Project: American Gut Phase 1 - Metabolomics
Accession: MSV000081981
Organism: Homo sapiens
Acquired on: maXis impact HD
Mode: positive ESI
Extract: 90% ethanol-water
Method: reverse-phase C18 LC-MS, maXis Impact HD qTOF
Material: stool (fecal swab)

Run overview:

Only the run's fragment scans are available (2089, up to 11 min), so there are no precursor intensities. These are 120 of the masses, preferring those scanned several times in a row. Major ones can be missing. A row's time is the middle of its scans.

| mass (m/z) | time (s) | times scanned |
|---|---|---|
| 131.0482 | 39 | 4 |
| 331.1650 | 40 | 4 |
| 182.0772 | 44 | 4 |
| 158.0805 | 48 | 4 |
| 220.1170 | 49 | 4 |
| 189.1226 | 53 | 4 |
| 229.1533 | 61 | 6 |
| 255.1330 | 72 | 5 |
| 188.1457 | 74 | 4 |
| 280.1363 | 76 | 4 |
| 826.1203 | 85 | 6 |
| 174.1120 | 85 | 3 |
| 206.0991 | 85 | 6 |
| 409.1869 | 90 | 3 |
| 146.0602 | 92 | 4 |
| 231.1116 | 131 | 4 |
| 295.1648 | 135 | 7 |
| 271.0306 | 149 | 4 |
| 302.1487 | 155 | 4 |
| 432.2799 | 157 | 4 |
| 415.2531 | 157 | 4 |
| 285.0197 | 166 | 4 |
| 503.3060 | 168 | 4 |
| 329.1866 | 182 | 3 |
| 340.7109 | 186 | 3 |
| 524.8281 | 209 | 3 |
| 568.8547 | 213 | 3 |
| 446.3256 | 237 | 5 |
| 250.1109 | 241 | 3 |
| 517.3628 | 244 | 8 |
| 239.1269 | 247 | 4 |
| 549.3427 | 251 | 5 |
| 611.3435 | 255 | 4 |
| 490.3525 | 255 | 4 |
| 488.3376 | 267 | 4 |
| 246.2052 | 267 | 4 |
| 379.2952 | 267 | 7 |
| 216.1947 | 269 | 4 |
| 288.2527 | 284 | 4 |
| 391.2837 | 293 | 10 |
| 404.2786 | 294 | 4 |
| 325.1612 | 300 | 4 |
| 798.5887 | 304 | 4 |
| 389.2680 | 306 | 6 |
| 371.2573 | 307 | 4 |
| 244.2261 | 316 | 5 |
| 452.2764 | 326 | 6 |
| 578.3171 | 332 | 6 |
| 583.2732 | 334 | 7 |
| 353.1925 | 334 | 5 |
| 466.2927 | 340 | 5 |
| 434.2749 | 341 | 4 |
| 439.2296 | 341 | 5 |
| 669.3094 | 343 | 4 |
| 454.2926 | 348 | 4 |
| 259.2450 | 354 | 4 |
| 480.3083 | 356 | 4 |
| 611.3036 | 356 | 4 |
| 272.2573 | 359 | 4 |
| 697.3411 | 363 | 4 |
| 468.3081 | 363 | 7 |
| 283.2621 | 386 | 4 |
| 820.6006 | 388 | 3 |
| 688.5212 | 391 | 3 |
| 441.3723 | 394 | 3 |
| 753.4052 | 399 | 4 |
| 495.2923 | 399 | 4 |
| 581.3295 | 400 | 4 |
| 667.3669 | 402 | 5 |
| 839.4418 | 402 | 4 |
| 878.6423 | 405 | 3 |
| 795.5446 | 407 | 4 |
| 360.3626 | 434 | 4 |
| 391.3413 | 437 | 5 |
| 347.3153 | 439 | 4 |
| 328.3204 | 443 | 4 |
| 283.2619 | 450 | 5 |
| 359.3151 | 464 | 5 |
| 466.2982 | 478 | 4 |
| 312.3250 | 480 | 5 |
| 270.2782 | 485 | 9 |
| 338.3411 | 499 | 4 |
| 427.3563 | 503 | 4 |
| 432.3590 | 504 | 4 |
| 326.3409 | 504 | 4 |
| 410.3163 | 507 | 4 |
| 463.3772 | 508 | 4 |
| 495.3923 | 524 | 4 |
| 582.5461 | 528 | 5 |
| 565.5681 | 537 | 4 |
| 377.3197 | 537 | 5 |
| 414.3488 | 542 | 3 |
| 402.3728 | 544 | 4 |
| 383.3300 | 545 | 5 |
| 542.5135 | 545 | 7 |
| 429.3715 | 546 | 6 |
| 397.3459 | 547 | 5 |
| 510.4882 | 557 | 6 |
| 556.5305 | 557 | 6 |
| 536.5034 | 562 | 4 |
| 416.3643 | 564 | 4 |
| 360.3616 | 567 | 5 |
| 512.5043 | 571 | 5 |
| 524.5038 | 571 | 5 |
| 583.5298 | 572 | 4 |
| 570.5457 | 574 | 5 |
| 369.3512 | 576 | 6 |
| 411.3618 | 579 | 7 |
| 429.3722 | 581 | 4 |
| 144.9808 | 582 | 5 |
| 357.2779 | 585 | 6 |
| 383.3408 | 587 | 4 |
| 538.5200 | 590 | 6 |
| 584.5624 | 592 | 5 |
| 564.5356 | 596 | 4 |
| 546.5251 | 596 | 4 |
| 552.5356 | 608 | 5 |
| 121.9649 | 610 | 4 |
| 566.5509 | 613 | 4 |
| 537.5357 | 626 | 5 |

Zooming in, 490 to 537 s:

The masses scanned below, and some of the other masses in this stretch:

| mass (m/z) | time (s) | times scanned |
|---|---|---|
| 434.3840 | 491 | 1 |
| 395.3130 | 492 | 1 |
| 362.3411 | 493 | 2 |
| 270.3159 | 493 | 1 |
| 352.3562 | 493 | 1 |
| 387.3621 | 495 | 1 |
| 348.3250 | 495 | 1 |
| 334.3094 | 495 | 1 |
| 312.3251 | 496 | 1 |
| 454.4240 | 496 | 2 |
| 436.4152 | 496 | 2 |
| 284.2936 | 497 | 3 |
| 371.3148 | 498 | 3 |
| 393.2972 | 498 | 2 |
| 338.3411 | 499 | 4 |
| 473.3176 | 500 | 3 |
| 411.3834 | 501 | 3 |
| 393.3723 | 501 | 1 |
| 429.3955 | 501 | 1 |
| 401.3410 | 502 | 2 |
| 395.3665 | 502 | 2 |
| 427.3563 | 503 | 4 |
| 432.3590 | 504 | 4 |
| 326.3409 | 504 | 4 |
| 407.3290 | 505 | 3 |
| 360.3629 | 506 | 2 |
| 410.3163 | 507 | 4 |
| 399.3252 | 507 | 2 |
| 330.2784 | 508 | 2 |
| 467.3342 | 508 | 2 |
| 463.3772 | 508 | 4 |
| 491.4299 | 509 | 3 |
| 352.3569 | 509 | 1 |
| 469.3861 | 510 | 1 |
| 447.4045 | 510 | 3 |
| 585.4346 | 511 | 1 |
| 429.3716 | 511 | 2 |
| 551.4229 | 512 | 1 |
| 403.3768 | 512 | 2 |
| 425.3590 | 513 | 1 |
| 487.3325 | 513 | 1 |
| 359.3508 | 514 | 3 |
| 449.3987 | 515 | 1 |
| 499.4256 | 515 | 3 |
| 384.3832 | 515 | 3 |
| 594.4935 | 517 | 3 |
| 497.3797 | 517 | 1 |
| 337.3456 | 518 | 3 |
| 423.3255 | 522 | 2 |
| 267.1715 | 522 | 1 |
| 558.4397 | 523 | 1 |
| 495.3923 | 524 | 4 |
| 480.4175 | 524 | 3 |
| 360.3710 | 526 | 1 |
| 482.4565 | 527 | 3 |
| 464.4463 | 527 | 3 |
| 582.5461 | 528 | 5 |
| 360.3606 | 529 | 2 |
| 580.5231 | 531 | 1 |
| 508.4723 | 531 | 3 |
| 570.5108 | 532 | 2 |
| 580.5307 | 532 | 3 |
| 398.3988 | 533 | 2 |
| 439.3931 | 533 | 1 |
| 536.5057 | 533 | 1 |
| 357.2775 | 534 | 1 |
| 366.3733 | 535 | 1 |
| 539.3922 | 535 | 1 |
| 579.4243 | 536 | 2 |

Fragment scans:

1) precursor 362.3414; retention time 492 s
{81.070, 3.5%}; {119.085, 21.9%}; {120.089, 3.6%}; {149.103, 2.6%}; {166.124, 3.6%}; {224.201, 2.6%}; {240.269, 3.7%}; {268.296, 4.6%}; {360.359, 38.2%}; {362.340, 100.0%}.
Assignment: Ion formula probably C24H44NO+.

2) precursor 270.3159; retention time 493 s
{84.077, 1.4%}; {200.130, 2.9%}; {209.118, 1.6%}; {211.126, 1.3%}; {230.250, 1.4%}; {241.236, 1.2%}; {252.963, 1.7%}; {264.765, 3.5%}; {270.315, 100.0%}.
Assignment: The ion is C18H40N+. This scan alone may not settle the call.

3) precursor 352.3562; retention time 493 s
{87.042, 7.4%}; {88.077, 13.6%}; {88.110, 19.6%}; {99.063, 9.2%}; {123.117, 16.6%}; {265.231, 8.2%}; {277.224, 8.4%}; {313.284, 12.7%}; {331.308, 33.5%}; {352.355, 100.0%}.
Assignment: By mass alone: 123.117 C9H15+, 88.110 C5H14N+.

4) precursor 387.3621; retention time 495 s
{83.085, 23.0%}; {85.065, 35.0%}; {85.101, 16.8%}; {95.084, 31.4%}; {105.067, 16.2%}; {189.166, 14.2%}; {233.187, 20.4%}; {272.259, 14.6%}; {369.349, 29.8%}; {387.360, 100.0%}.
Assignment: Ion formula probably C27H47O+.

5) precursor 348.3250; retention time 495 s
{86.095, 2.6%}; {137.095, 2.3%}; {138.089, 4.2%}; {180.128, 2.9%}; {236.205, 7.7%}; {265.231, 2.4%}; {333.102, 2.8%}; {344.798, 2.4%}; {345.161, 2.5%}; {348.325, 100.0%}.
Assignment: Ion formula probably C23H42NO+. This scan alone may not settle the call.

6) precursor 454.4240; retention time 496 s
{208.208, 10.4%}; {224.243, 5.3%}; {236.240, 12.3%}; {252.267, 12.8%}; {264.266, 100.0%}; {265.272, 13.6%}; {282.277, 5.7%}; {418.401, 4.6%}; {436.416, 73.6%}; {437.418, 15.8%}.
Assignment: Fragments are those of a ceramide. Mass fits Cer 28:1;O2, C28H55NO3, as [M+H]+. Only the total of carbons and double bonds is known.
Annotated peaks:
  436.416: C28H54NO2+ loss of H2O
  418.401: C28H52NO+ loss of 2 H2O
  282.277: C18H36NO+ loss of C10H20O2
  264.266: C18H34N+ loss of C10H22O3
  252.267: C17H34N+

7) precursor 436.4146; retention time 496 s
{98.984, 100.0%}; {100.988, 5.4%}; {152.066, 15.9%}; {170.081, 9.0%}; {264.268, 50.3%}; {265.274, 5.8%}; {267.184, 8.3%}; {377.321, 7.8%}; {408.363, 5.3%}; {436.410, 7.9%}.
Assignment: Comes out with scan 6, and together they fit one molecule, C28H55NO3, as [M+H]+ there and [M+H-H2O]+ here. So this ion is probably C28H54NO2+.

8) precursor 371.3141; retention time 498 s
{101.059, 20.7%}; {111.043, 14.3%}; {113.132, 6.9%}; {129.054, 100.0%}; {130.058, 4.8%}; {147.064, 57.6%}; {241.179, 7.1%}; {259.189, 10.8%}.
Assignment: Level 2: Di(2-ethylhexyl) adipate | C22H42O4 | [M+H]+ | CCCCC(CC)COC(=O)CCCCC(=O)OCC(CC)CCCC. (Lipids and lipid-like molecules > Fatty Acyls).
Annotated peaks:
  259.189: C14H27O4+ from *OC(=O)CCCCC(=O)OCC(CC)CCCC
  241.179: C14H25O3+ from *C(=O)CCCCC(=O)OCC(CC)CCCC
  147.064: C6H11O4+
  129.054: C6H9O3+
  111.043: C6H7O2+
  101.059: C5H9O2+

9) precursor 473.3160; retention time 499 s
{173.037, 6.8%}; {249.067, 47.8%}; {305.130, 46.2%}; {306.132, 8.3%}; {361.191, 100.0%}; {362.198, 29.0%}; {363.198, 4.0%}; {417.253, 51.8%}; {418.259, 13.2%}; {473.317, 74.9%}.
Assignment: C29H46O3P+; most likely C29H45O3P as [M+H]+. No structure assigned. Likely class: Benzene and substituted derivatives.
Candidates for C29H45O3P [M+H]+, with the chance of each:
  CC(C)(C)c1ccc(OP(C)(=O)Oc2ccc(C(C)(C)C)cc2C(C)(C)C)c(C(C)(C)C)c1, p=25%
  bis(2,4-ditert-butylphenyl) methyl phosphite, COP(Oc1ccc(C(C)(C)C)cc1C(C)(C)C)Oc1ccc(C(C)(C)C)cc1C(C)(C)C, p=14%
  Cc1cc(C(C)(C)C)c(OP(O)Oc2ccc(C(C)(C)C)cc2C(C)(C)C)c(C(C)(C)C)c1, p=11%
  none of these, p=50%
Annotated peaks:
  473.317: C29H46O3P+ (precursor)
  417.253: C25H38O3P+ loss of C4H8
  361.191: C21H30O3P+ loss of C8H16
  305.130: C17H22O3P+ loss of C12H24

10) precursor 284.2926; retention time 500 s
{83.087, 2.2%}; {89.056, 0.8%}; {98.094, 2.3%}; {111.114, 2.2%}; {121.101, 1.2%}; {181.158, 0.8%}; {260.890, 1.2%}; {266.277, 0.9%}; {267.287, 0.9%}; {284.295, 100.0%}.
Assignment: Ion formula probably C18H38NO+.

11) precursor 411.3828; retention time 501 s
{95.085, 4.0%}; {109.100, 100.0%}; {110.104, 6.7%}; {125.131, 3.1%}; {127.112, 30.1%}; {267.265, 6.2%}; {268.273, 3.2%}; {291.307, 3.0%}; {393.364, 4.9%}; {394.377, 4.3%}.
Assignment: The ion is C26H51O3+. Likely class: Fatty Acyls.
Annotated peaks:
  267.265: C18H35O+ loss of C8H16O2
  127.112: C8H15O+
  109.100: C8H13+
  95.085: C7H11+

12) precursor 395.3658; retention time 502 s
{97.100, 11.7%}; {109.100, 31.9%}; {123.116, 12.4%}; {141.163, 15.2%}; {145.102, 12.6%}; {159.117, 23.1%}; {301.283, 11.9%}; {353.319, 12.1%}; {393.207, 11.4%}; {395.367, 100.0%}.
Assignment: The ion is C29H47+. This scan alone may not settle the call.

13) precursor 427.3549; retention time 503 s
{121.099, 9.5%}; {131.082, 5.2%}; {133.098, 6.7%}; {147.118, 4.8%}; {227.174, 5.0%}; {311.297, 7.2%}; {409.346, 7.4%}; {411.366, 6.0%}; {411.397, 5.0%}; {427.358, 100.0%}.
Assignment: Ion formula probably C29H47O2+.

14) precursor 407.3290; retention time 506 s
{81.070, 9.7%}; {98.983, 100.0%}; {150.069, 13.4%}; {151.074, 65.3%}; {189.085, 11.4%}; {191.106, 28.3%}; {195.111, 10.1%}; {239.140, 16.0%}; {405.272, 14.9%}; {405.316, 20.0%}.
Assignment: Ion formula probably C22H48O4P+. This scan alone may not settle the call.

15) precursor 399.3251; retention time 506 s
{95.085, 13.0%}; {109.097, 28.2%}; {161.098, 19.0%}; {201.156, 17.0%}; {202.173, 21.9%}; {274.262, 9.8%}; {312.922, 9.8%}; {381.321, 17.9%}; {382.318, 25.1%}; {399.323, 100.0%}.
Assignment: Ion formula probably C27H43O2+.

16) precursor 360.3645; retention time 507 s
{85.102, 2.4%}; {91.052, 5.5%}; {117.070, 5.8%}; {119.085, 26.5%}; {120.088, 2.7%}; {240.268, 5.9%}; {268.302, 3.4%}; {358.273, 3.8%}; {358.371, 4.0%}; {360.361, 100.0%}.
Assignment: By mass alone: 119.085 C9H11+, 117.070 C9H9+. Candidate ion formulas, none certain: C25H46N+, score 0.17.

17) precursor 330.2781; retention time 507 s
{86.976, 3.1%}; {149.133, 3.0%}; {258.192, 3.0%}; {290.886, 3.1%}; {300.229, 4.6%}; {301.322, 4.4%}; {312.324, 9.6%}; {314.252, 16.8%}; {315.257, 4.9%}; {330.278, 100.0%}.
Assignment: Ion formula probably C20H37NNaO+. This ion alone may not settle the call.

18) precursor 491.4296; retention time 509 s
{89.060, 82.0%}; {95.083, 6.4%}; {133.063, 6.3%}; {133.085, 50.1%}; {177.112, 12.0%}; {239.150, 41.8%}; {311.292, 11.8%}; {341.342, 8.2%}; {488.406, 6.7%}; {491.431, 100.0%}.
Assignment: C28H59O6+; most likely C28H58O6 as [M+H]+. No structure assigned. Likely class: Organooxygen compounds.
Candidates for C28H58O6 [M+H]+, with the chance of each:
  2-[2-[2-[2-(2-octadecoxyethoxy)ethoxy]ethoxy]ethoxy]ethanol, CCCCCCCCCCCCCCCCCCOCCOCCOCCOCCOCCO, p=46%
  none of these, p=54%
Annotated peaks:
  491.431: C28H59O6+ (precursor)
  341.342: C22H45O2+ loss of C6H14O4

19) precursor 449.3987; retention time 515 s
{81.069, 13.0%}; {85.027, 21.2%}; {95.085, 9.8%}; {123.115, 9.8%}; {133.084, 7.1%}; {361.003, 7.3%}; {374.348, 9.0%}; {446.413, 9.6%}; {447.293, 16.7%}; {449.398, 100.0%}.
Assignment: Ion formula probably C29H53O3+. This scan alone may not settle the call.

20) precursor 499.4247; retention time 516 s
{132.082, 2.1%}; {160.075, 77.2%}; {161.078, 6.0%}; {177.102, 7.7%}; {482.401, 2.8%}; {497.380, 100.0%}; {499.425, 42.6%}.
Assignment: Likely N-behenoyl-5-hydroxytryptamide, CCCCCCCCCCCCCCCCCCCCCC(=O)NCCc1c[nH]c2ccc(O)cc12 or a close isomer (C32H54N2O2, [M+H]+).

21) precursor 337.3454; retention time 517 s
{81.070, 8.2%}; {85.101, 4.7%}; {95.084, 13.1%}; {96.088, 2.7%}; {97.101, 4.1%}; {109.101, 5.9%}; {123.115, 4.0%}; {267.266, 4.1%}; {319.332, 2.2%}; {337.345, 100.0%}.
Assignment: Ion formula probably C23H45O+.
Annotated peaks:
  337.345: C23H45O+ (precursor)
  319.332: C23H43+ loss of H2O
  267.266: C18H35O+ loss of C5H10
  123.115: C9H15+
  109.101: C8H13+
  97.101: C7H13+
  95.084: C7H11+
  85.101: C6H13+
  81.070: C6H9+

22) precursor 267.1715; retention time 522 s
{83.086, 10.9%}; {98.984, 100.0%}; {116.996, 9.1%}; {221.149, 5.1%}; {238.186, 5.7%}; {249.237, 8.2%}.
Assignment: C12H28O4P+; most likely C12H27O4P as [M+H]+. No structure assigned. Likely class: Organic phosphoric acids and derivatives.
Candidates for C12H27O4P [M+H]+, with the chance of each:
  Tributyl phosphate, CCCCOP(=O)(OCCCC)OCCCC, p=35%
  none of these, p=65%
Annotated peaks:
  98.984: H4O4P+ loss of C12H24
  83.086: C6H11+

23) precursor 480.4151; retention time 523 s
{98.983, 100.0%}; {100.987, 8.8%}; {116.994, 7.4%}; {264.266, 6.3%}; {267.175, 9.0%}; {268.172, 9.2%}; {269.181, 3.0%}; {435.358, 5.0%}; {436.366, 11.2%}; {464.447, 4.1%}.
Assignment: C26H59NO4P+; most likely C26H55O4P as [M+NH4]+. No structure assigned. Likely class: Organic phosphoric acids and derivatives.
Annotated peaks:
  435.358: C24H52O4P+ loss of C2H7N
  98.983: H4O4P+

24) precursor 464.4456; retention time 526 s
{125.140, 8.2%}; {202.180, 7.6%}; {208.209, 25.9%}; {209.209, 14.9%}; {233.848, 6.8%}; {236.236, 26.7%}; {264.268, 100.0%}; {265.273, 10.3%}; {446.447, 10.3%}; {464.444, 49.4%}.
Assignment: Ion formula probably C30H58NO2+.
Annotated peaks:
  464.444: C30H58NO2+ (precursor)
  264.268: C18H34N+
  236.236: C16H30N+
  202.180: C11H24NO2+

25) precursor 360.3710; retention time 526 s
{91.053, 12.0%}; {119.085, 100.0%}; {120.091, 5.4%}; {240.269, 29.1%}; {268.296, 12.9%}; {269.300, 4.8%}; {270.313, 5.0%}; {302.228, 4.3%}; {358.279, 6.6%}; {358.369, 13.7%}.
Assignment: By mass alone: 119.085 C9H11+, 91.053 C7H7+.

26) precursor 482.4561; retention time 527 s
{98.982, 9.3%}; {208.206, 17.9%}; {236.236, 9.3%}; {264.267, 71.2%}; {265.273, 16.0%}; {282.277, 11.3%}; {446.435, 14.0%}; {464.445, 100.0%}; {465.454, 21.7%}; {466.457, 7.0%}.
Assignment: The fragments point to ceramide: Cer 18:1;O2/12:0, C30H59NO3, [M+H]+.
Annotated peaks:
  464.445: C30H58NO2+ loss of H2O
  446.435: C30H56NO+ loss of 2 H2O
  282.277: C18H36NO+
  264.267: C18H34N+
  236.236: C16H30N+
  208.206: C14H26N+

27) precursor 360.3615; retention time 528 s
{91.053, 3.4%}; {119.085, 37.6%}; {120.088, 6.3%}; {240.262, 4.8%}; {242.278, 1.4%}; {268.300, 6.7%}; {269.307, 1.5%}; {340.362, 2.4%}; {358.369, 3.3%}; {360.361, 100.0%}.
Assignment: Candidate ion formulas, none certain: C25H46N+, score 0.56. If C25H46N+: assigned ions: 268.300 C18H38N+, 119.085 C9H11+, 91.053 C7H7+.

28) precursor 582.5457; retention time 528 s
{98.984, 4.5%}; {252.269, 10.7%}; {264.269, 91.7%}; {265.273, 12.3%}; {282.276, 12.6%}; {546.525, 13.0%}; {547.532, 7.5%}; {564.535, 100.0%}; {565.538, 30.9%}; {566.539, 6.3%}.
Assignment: C36H72NO4+; most likely C36H71NO4 as [M+H]+. No structure assigned. Likely class: Sphingolipids.
Annotated peaks:
  564.535: C36H70NO3+ loss of H2O
  546.525: C36H68NO2+ loss of 2 H2O
  282.276: C18H36NO+
  264.269: C18H34N+
  252.269: C17H34N+

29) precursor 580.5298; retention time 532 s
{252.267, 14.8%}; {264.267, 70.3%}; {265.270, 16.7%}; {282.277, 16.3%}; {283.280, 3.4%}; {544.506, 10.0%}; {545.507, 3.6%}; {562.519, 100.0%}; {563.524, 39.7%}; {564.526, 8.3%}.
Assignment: C36H70NO4+; most likely C36H69NO4 as [M+H]+. No structure assigned. Likely class: Sphingolipids.
Annotated peaks:
  562.519: C36H68NO3+ loss of H2O
  544.506: C36H66NO2+ loss of 2 H2O
  282.277: C18H36NO+
  264.267: C18H34N+
  252.267: C17H34N+

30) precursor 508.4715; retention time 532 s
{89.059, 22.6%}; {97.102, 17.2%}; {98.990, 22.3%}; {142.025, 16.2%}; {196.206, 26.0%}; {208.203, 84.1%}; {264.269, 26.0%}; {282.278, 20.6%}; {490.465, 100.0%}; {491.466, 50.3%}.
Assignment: The ion is C32H62NO3+.

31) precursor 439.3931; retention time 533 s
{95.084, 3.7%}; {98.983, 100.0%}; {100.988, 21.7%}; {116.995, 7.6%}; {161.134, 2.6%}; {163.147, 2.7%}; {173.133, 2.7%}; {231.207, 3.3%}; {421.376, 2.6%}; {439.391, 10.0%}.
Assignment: Ion formula probably C31H51O+. This scan alone may not settle the call. Much of the strong signal is not assigned to this ion.

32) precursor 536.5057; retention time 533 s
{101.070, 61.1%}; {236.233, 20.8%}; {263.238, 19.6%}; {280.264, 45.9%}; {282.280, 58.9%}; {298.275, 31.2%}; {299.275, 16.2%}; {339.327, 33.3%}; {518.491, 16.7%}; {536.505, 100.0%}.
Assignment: Ion formula probably C34H66NO3+. This scan alone may not settle the call.

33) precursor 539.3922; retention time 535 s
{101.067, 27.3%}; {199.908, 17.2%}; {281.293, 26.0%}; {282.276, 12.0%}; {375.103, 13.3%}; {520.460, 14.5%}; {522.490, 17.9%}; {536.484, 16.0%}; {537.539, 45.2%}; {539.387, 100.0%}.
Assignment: Not annotated.

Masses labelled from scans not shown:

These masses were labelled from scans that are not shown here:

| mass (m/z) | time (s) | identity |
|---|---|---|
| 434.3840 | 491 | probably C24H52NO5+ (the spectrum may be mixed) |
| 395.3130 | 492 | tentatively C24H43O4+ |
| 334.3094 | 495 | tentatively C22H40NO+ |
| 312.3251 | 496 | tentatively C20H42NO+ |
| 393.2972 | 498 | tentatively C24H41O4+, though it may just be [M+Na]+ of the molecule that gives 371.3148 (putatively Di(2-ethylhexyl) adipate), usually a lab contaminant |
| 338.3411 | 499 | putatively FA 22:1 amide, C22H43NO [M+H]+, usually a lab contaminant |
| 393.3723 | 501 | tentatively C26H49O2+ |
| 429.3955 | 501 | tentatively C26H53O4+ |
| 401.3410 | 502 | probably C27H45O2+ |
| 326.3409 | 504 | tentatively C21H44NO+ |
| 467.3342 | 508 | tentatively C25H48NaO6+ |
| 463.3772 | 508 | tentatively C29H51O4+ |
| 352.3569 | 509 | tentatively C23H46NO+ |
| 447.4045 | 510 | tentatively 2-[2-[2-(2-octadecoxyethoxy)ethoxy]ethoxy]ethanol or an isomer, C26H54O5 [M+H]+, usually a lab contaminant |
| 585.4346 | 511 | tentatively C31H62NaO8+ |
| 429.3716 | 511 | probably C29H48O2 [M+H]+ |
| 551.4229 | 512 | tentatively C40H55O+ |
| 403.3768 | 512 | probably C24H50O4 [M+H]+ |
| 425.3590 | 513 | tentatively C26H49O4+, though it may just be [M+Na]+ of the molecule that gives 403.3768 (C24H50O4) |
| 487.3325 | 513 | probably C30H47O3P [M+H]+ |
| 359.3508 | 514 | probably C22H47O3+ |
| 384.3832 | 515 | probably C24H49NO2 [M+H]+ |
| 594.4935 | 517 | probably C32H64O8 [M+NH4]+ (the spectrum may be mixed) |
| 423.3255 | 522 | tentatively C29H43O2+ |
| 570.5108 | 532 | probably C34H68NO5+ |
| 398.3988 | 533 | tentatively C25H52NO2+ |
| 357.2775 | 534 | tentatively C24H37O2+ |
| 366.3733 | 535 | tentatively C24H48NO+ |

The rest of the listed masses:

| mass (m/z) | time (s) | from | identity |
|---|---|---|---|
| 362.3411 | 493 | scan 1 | tentatively C24H44NO+ |
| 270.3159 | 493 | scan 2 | probably C18H40N+ |
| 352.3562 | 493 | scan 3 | unlabelled |
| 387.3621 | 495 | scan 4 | tentatively C27H47O+ |
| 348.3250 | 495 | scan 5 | tentatively C23H42NO+ |
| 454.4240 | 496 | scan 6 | Cer 28:1;O2, C28H55NO3 [M+H]+ |
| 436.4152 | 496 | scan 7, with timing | probably [M+H-H2O]+ of the molecule that gives 454.4240 (Cer 28:1;O2) |
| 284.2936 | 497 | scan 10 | tentatively C18H38NO+ |
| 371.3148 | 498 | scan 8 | putatively Di(2-ethylhexyl) adipate, C22H42O4 [M+H]+, usually a lab contaminant |
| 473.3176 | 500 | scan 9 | probably C29H45O3P [M+H]+ |
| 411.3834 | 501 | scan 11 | C26H51O3+ |
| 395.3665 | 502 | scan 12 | probably C29H47+ |
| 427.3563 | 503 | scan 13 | tentatively C29H47O2+ |
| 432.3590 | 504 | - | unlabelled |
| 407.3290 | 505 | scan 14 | tentatively C22H48O4P+ |
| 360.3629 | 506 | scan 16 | unlabelled |
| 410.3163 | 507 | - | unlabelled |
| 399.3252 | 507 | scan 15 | tentatively C27H43O2+ |
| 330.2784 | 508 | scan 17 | tentatively C20H37NNaO+ |
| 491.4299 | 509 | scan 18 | probably C28H58O6 [M+H]+ |
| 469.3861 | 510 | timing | probably [M+Na]+ of the molecule that gives 447.4045 (C26H54O5), usually a lab contaminant |
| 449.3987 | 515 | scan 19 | tentatively C29H53O3+ |
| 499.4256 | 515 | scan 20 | likely N-behenoyl-5-hydroxytryptamide or an isomer, C32H54N2O2 [M+H]+ |
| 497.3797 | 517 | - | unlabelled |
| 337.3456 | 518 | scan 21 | tentatively C23H45O+ |
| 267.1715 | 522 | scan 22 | probably C12H27O4P [M+H]+ |
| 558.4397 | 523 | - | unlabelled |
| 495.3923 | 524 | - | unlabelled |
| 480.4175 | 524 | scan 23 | probably C26H55O4P [M+NH4]+ |
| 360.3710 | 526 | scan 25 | unlabelled |
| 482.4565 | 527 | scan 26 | Cer 18:1;O2/12:0, C30H59NO3 [M+H]+ |
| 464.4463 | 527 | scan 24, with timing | probably [M+H-H2O]+ of the molecule that gives 482.4565 (Cer 18:1;O2/12:0) |
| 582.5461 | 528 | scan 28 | probably C36H71NO4 [M+H]+ |
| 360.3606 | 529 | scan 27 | unlabelled |
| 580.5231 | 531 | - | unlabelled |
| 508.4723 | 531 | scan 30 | probably C32H62NO3+ |
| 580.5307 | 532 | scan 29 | probably C36H69NO4 [M+H]+ |
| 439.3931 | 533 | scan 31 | tentatively C31H51O+ (the spectrum may be mixed) |
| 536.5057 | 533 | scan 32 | tentatively C34H66NO3+ |
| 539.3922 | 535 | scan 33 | unlabelled |
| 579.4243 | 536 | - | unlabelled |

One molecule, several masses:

- At 496 s, 2 masses probably come from one molecule, Cer 28:1;O2 (C28H55NO3): 454.4240 [M+H]+ and 436.4152 [M+H-H2O]+.
- At 510 s, 2 masses probably come from one molecule, tentatively 2-[2-[2-(2-octadecoxyethoxy)ethoxy]ethoxy]ethanol or an isomer (C26H54O5), usually a lab contaminant: 447.4045 [M+H]+ and 469.3861 [M+Na]+.
- At 527 s, 2 masses probably come from one molecule, Cer 18:1;O2/12:0 (C30H59NO3): 482.4565 [M+H]+ and 464.4463 [M+H-H2O]+.